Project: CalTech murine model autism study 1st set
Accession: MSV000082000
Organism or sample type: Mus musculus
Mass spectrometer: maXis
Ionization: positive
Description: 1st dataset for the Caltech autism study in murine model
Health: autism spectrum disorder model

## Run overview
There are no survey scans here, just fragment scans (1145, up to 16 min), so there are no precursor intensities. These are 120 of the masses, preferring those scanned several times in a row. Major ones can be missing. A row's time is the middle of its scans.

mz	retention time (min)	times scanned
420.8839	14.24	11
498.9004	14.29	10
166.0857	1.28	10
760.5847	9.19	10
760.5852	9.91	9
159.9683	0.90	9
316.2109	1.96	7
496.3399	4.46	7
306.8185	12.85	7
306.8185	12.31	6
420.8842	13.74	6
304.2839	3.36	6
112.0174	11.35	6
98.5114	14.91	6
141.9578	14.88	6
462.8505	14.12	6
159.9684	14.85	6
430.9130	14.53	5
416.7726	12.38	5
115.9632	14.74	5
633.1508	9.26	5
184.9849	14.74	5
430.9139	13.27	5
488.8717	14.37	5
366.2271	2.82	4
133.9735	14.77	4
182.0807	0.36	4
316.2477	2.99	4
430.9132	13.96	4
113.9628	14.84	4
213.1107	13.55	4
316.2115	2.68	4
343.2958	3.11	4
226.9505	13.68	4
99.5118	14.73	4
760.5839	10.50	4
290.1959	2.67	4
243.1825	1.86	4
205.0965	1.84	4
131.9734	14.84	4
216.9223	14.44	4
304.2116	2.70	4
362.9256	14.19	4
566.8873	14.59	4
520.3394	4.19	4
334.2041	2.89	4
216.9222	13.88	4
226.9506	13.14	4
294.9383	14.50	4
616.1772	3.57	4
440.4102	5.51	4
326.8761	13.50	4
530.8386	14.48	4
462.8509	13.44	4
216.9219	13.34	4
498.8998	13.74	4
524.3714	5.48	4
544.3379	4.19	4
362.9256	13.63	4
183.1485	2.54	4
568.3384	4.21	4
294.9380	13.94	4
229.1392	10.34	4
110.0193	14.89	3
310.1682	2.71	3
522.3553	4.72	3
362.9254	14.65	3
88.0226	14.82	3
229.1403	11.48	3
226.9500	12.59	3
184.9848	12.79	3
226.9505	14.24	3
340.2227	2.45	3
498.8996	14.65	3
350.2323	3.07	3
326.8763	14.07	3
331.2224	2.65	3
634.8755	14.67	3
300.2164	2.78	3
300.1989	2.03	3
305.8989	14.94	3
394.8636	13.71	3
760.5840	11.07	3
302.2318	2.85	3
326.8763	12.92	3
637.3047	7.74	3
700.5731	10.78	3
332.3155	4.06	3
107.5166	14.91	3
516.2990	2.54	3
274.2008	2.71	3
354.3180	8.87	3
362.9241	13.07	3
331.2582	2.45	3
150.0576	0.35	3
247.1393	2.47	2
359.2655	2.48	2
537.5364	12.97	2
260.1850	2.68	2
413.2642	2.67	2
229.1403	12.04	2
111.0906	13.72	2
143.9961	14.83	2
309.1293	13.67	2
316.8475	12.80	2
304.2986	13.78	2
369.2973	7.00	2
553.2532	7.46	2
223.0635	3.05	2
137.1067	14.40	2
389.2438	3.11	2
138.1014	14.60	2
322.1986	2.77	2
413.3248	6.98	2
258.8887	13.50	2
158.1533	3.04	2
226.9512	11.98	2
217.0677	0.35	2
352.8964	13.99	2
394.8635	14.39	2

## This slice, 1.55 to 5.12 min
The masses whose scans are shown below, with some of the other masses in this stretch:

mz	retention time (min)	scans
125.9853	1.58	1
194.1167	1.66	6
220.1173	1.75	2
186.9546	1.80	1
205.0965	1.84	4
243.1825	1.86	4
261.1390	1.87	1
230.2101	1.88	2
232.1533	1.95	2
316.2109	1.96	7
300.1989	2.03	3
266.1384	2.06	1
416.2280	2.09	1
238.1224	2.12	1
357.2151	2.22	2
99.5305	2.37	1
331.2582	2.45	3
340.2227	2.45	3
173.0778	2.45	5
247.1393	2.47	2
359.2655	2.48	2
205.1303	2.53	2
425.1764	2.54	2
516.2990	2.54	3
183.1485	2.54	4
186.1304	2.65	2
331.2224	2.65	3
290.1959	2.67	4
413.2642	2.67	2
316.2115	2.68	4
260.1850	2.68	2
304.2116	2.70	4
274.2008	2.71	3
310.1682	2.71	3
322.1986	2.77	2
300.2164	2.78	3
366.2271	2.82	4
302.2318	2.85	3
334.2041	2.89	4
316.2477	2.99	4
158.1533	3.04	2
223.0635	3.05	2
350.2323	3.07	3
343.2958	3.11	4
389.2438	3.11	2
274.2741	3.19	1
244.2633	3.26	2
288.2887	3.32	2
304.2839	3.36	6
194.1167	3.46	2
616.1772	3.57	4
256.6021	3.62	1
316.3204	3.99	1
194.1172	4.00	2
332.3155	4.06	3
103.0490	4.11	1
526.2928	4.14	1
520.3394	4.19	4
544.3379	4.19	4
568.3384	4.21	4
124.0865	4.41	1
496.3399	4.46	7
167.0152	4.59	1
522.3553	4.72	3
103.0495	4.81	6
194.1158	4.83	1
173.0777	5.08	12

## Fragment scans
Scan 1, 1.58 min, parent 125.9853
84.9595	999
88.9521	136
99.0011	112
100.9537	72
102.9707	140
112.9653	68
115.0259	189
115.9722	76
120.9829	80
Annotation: Probably not a sample metabolite as such: calcium adduct ion, CaC3H4NO2+. A better scan would help confirm this. Confidence 0.75.

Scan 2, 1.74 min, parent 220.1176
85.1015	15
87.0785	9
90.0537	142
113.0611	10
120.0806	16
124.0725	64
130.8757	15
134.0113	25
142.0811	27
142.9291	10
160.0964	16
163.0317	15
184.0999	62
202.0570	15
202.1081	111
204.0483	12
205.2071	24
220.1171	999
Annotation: [M+H]+ of C9H17NO5, probably pantothenic acid, CC(C)(CO)C(O)C(=O)NCCC(=O)O. Confidence 0.87. Likely class: Organooxygen compounds. A better scan would help confirm this.
Ranked candidates for C9H17NO5 [M+H]+: pantothenic acid, CC(C)(CO)C(O)C(=O)NCCC(=O)O, p=0.87; none of these, p=0.13
Assigned peaks: 85.1015 C6H13+; 90.0537 C3H8NO2+; 120.0806 C8H10N+; 160.0964 C7H14NO3+ (*CNC(=O)C(O)C(C)(C)CO); 202.1081 C9H16NO4+ loss of H2O; 220.1171 precursor

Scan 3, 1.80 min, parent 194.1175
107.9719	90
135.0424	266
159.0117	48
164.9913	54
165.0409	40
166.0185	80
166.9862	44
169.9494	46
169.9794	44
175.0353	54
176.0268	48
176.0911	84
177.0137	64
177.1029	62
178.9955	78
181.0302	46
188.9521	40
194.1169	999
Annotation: Likely formula C11H15NO2 ([M+H]+, ion C11H16NO2+).

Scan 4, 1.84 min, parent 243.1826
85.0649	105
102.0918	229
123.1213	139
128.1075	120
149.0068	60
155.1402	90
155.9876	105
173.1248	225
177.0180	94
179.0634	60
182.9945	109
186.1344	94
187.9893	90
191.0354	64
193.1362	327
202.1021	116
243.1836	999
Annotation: Formula: undetermined. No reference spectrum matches.

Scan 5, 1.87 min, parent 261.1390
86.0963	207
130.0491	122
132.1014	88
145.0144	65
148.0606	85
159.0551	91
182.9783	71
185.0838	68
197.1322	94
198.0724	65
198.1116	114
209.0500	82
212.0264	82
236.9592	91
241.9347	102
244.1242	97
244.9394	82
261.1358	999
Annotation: Formula: undetermined. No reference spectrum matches.

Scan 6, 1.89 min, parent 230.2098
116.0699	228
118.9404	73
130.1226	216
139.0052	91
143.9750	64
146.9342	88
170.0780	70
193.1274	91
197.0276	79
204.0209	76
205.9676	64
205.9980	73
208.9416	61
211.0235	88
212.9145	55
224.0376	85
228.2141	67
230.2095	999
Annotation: Best ion formula, uncertain: C13H28NO2+. A better scan would help confirm this.

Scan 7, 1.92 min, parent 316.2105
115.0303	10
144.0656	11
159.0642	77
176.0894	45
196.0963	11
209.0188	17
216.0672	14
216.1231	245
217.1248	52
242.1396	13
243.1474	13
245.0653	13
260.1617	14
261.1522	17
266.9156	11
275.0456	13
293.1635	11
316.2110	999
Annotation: Best ion formula, uncertain: C16H30NO5+. Confidence 0.60.
Ranked candidates for C16H29NO5 [M+H]+: COC(=O)CCC(=O)OCCN1C(C)(C)CC(O)CC1(C)C, p=0.29; C=C(CC(=O)OC)OOCCN1C(C)(C)CC(O)CC1(C)C, p=0.11; COC(=O)CCC(=O)OCCN1C(C)(C)CCC(O)C1(C)C, p=0.05; none of these, p=0.55
Assigned peaks: 144.0656 C6H10NO3+; 159.0642 C7H11O4+; 216.1231 C10H18NO4+; 316.2110 precursor

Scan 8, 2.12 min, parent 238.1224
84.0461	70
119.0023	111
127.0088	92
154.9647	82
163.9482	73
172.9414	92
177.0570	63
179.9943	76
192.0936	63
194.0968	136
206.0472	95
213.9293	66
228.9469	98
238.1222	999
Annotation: Best ion formula, uncertain: C16H16NO+. A better scan would help confirm this.

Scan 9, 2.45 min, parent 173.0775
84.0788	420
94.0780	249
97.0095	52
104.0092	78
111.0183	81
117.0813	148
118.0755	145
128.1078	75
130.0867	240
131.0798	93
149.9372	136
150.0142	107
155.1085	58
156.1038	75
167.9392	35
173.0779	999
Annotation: Formula: undetermined. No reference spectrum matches.

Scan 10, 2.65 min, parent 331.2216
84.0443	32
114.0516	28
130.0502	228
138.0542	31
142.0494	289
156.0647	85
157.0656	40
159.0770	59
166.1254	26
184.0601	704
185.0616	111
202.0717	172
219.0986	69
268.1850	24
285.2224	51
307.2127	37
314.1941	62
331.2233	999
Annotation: Best ion formula, uncertain: C16H31N2O5+. This ion alone may not settle the call.

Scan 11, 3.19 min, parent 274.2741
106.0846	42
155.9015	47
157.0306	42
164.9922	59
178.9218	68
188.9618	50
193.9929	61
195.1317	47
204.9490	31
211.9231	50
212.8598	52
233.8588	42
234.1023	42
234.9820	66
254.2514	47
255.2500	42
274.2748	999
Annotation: Best ion formula, uncertain: C16H36NO2+.

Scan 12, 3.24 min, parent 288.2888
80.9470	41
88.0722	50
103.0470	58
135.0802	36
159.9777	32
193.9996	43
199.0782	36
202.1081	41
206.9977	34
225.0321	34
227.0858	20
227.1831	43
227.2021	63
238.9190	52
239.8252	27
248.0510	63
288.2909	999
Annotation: Ion formula C17H38NO2+; adduct and structure open. A better scan would help confirm this.

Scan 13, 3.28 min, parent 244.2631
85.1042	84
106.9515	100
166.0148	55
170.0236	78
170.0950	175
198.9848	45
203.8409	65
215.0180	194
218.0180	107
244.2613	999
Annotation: Best ion formula, uncertain: C15H34NO+.

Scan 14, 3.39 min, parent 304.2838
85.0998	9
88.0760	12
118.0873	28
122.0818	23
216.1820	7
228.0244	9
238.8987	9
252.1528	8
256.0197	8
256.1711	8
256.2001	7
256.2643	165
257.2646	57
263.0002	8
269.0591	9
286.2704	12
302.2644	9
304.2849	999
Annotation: Best ion formula, uncertain: C17H38NO3+. A better scan would help confirm this. Confidence 0.86.
Assigned peaks: 85.0998 C6H13+; 88.0760 C4H10NO+; 122.0818 C4H12NO3+; 256.2643 C16H34NO+ loss of CH4O2; 304.2849 precursor

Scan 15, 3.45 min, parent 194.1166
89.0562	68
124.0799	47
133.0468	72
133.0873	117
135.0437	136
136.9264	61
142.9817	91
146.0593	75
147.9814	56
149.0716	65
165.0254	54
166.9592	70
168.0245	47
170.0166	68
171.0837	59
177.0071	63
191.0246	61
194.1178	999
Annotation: Best ion formula, uncertain: C11H16NO2+. A better scan would help confirm this.

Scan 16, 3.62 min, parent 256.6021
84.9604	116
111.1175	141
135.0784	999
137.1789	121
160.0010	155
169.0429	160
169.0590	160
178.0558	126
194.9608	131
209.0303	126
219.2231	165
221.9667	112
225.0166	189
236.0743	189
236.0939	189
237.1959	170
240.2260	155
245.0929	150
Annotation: Formula: undetermined. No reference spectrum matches.

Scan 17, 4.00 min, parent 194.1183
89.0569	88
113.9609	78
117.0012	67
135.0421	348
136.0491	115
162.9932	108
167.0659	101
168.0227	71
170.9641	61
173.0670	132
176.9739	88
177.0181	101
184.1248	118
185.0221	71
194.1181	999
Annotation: Best ion formula, uncertain: C11H16NO2+. A better scan would help confirm this.

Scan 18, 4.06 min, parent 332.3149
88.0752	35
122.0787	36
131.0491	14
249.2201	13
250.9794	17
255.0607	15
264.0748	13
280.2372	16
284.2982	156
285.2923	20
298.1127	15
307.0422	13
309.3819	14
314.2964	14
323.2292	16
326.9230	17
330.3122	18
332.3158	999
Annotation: Best ion formula, uncertain: C19H42NO3+. A better scan would help confirm this.

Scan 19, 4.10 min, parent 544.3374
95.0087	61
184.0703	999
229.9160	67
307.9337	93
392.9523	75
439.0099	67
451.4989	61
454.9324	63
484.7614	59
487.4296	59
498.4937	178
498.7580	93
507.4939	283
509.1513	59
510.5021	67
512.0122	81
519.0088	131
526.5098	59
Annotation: Ion formula C28H51NO7P+; adduct and structure open. A better scan would help confirm this.

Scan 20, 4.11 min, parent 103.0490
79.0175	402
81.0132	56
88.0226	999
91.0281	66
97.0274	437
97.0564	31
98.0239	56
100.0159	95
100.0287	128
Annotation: Formula: undetermined. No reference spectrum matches.

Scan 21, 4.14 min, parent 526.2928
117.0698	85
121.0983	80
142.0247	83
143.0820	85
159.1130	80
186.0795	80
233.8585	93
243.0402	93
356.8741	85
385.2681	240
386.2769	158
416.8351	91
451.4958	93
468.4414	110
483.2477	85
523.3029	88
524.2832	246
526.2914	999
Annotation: Best ion formula, uncertain: C27H45NO7P+.

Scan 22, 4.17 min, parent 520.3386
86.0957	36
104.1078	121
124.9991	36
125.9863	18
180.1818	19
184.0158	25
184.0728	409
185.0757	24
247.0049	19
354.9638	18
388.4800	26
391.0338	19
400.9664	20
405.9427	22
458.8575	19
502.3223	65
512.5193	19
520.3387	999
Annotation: Tentatively the lipid LPC 18:2 (C26H50NO7P, [M+H]+). Confidence 0.58.
Assigned peaks: 86.0957 C5H12N+; 124.9991 C2H6O4P+; 184.0158 C7H7NO3P+; 184.0728 C5H15NO4P+; 520.3387 precursor

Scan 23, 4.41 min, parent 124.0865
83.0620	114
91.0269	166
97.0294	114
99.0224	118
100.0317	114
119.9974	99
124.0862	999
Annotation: Best ion formula, uncertain: C6H10N3+. A better scan would help confirm this.

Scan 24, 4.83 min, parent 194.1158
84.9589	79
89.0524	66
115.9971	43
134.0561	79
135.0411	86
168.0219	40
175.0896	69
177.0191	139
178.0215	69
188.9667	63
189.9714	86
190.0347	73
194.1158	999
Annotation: Best ion formula, uncertain: C11H16NO2+. A better scan would help confirm this.

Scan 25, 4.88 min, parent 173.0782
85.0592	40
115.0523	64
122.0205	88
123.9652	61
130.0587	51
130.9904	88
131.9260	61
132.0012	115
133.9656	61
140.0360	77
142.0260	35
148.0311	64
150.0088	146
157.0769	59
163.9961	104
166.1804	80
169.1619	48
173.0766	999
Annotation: Best ion formula, uncertain: C6H14NaO4+. This ion alone may not settle the call.

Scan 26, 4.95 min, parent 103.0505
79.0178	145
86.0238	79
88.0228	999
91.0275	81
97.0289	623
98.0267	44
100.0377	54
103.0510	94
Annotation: Best ion formula, uncertain: C3H7N2O2+. A better scan would help confirm this. Some main peaks are unassigned, so the spectrum may be mixed.

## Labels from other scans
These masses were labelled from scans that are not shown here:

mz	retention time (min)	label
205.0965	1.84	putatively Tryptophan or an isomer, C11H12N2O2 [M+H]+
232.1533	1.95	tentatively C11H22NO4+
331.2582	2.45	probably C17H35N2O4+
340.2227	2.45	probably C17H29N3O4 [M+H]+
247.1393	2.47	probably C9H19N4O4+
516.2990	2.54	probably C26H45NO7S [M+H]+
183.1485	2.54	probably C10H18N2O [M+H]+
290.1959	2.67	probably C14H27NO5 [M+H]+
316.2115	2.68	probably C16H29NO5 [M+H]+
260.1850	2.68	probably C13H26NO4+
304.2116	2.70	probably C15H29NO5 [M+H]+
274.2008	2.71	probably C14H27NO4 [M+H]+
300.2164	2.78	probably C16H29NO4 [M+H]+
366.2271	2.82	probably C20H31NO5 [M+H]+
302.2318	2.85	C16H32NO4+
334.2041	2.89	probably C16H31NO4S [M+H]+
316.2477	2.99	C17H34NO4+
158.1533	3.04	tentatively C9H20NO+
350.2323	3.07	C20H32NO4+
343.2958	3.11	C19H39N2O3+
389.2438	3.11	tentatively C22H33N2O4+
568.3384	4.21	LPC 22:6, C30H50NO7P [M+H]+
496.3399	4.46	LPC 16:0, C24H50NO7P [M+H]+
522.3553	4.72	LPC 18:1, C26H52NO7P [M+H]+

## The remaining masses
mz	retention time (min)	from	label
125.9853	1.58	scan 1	probably a calcium adduct ion
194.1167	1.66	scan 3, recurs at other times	probably C11H15NO2 [M+H]+ (perhaps background, or a peak's tail)
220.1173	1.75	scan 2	likely pantothenic acid, C9H17NO5 [M+H]+
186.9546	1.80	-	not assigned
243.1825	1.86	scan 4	not assigned
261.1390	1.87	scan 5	not assigned
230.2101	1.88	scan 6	tentatively C13H28NO2+
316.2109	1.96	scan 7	tentatively C16H30NO5+
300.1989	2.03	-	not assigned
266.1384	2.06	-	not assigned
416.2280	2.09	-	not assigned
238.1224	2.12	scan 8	tentatively C16H16NO+
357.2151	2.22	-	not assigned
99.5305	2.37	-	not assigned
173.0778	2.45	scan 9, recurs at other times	not assigned (perhaps background, or a peak's tail)
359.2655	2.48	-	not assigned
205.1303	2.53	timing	probably [M+Na]+ of the molecule that gives 183.1485 (C10H18N2O)
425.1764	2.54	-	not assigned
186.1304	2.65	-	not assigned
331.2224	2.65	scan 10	tentatively C16H31N2O5+
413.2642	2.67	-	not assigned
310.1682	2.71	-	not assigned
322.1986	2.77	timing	probably [M+Na]+ of the molecule that gives 300.2164 (C16H29NO4)
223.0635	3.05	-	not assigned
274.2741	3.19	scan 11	tentatively C16H36NO2+
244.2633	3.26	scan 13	tentatively C15H34NO+
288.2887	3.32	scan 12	probably C17H38NO2+
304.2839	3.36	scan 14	tentatively C17H38NO3+
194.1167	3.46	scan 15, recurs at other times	tentatively C11H16NO2+ (perhaps background, or a peak's tail)
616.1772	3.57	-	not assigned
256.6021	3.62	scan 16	not assigned
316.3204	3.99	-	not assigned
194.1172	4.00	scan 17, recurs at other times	tentatively C11H16NO2+ (perhaps background, or a peak's tail)
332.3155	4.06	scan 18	tentatively C19H42NO3+
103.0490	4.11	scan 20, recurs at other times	not assigned (perhaps background, or a peak's tail)
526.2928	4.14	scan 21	tentatively C27H45NO7P+
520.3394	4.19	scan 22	tentatively LPC 18:2, C26H50NO7P [M+H]+
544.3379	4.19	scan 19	probably C28H51NO7P+
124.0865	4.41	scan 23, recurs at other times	tentatively C6H10N3+ (perhaps background, or a peak's tail)
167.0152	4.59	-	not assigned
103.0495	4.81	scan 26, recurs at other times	tentatively C3H7N2O2+ (the spectrum may be mixed) (perhaps background, or a peak's tail)
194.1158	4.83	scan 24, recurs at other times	tentatively C11H16NO2+ (perhaps background, or a peak's tail)
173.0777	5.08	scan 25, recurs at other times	tentatively C6H14NaO4+ (perhaps background, or a peak's tail)

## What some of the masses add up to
- At 2.54 min, 2 masses probably come from one molecule, C10H18N2O: 183.1485 [M+H]+ and 205.1303 [M+Na]+.
- At 2.78 min, 2 masses probably come from one molecule, C16H29NO4: 300.2164 [M+H]+ and 322.1986 [M+Na]+.